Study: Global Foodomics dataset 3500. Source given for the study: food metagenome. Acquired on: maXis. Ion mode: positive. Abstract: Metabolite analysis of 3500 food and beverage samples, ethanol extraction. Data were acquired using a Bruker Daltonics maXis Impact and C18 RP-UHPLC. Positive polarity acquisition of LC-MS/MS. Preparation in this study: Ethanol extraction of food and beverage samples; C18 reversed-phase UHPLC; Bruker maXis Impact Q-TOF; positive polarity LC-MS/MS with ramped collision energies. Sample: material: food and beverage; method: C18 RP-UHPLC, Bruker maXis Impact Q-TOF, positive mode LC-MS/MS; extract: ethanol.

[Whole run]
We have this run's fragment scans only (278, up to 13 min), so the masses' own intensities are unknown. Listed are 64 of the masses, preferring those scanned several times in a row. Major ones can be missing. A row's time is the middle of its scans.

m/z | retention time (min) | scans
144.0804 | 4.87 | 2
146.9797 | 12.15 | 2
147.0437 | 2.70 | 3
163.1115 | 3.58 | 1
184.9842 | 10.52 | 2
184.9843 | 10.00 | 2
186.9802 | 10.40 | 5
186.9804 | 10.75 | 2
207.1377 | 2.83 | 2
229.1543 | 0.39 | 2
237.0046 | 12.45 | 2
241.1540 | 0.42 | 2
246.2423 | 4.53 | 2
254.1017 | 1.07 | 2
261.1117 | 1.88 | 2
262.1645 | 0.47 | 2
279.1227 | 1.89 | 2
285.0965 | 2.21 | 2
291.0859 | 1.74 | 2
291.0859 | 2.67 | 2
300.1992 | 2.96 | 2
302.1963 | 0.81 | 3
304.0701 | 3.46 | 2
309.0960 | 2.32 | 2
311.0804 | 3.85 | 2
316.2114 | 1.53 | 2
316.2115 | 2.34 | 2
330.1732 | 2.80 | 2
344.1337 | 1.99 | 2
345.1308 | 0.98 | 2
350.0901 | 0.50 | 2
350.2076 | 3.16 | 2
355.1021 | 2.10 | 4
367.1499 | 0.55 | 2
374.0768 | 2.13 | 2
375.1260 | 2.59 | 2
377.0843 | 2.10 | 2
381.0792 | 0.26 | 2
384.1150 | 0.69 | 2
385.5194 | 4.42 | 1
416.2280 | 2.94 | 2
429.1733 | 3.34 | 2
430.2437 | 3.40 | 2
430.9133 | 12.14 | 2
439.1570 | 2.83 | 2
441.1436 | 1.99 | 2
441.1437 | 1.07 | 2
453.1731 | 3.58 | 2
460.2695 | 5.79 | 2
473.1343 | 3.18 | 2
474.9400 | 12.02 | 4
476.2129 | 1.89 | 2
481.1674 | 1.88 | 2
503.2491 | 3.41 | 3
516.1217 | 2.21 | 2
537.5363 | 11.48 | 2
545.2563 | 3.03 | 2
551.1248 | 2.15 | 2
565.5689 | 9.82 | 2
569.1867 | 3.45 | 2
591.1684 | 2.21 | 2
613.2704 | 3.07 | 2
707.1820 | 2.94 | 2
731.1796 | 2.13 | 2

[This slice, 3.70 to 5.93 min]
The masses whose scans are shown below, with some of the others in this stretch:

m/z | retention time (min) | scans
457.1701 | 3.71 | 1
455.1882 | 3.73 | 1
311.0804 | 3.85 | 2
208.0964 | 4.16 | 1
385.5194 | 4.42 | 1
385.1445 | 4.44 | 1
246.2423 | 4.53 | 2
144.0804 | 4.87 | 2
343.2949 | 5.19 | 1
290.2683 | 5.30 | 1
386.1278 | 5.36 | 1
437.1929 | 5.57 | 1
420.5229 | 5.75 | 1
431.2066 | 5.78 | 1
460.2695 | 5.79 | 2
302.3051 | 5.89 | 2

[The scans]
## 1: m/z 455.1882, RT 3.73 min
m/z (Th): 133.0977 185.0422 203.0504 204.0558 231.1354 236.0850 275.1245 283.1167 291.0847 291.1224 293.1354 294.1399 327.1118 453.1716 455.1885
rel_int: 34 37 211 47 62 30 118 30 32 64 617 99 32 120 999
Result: Ion C20H32NaO10+, likely [M+Na]+ of C20H32O10; structure open.
Peaks:
  m/z 185.0422 C6H10NaO5+
  m/z 231.1354 C13H20NaO2+
  m/z 275.1245 C14H20NaO4+
  m/z 283.1167 C14H19O6+
  m/z 291.0847 C13H16NaO6+
  m/z 293.1354 C14H22NaO5+
  m/z 455.1885 C20H32NaO10+ precursor

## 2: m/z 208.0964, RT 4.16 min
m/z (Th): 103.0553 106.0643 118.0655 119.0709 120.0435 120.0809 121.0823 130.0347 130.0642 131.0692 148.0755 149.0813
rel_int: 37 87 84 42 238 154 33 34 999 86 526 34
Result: Ion C11H14NO3+, likely [M+H]+ of C11H13NO3; structure open.
Peaks:
  m/z 106.0643 C7H8N+
  m/z 118.0655 C8H8N+
  m/z 120.0435 C7H6NO+
  m/z 120.0809 C8H10N+
  m/z 130.0642 C9H8N+
  m/z 148.0755 C9H10NO+

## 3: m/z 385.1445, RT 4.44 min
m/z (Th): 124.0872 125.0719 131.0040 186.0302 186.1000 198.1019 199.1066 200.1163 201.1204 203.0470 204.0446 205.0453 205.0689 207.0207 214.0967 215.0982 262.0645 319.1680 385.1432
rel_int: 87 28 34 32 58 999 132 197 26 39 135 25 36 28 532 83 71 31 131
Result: Ion C18H21N6O2S+, likely [M+H]+ of C18H20N6O2S; structure open. Likely class: Benzene and substituted derivatives.
Structure candidates for C18H20N6O2S [M+H]+, most likely first:
  Cc1cc(C)nc(Nc2ccc(S(=O)(=O)Nc3nc(C)cc(C)n3)cc2)n1 (in silico) 0.23
  other 0.77
Peaks:
  m/z 124.0872 C6H10N3+
  m/z 200.1163 C12H14N3+
  m/z 214.0967 C12H12N3O+
  m/z 262.0645 C12H12N3O2S+
  m/z 385.1432 C18H21N6O2S+ precursor

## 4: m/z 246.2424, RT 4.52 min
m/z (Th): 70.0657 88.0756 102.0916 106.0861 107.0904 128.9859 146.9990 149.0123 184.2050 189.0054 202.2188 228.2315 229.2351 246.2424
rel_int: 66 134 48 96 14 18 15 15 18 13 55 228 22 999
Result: Composition C14H32NO2+; not identified further.
Peaks:
  m/z 184.2050 C12H26N+
  m/z 228.2315 C14H30NO+
  m/z 246.2424 C14H32NO2+ precursor

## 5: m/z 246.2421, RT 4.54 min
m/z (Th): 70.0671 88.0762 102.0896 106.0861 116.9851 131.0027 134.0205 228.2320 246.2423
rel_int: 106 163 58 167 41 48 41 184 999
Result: Composition C14H32NO2+; not identified further.
Peaks:
  m/z 228.2320 C14H30NO+
  m/z 246.2423 C14H32NO2+ precursor

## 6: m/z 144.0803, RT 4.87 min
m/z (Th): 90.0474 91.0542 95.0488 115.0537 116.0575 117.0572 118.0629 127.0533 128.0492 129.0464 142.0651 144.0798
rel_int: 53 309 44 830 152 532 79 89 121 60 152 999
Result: Composition C10H10N+; not identified further.
Peaks:
  m/z 91.0542 C7H7+
  m/z 115.0537 C9H7+
  m/z 117.0572 C8H7N+•
  m/z 127.0533 C10H7+
  m/z 128.0492 C9H6N+
  m/z 144.0798 C10H10N+ precursor

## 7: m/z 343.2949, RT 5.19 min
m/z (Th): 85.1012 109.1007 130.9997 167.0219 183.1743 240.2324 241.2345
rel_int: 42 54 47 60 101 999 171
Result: Composition C19H39N2O3+; not identified further. Likely class: Carboxylic acids and derivatives.
Peaks:
  m/z 85.1012 C6H13+
  m/z 109.1007 C8H13+
  m/z 183.1743 C12H23O+
  m/z 240.2324 C15H30NO+

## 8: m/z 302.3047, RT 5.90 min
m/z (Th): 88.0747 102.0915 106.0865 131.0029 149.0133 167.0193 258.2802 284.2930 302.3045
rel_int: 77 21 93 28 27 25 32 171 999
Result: Composition C18H40NO2+; not identified further.
Peaks:
  m/z 284.2930 C18H38NO+
  m/z 302.3045 C18H40NO2+ precursor

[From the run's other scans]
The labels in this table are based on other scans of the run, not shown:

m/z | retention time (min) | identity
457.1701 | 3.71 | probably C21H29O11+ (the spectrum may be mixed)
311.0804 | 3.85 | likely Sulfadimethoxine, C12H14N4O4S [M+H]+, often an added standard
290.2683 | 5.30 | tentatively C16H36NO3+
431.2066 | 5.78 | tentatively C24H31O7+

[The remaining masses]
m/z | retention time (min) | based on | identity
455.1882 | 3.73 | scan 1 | probably C20H32O10 [M+Na]+
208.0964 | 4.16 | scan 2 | probably C11H13NO3 [M+H]+
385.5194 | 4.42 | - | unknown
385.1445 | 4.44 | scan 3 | probably C18H20N6O2S [M+H]+
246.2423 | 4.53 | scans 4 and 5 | C14H32NO2+
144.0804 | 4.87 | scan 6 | C10H10N+
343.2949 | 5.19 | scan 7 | C19H39N2O3+
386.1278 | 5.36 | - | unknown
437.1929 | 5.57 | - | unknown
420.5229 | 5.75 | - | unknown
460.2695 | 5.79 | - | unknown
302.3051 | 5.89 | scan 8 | C18H40NO2+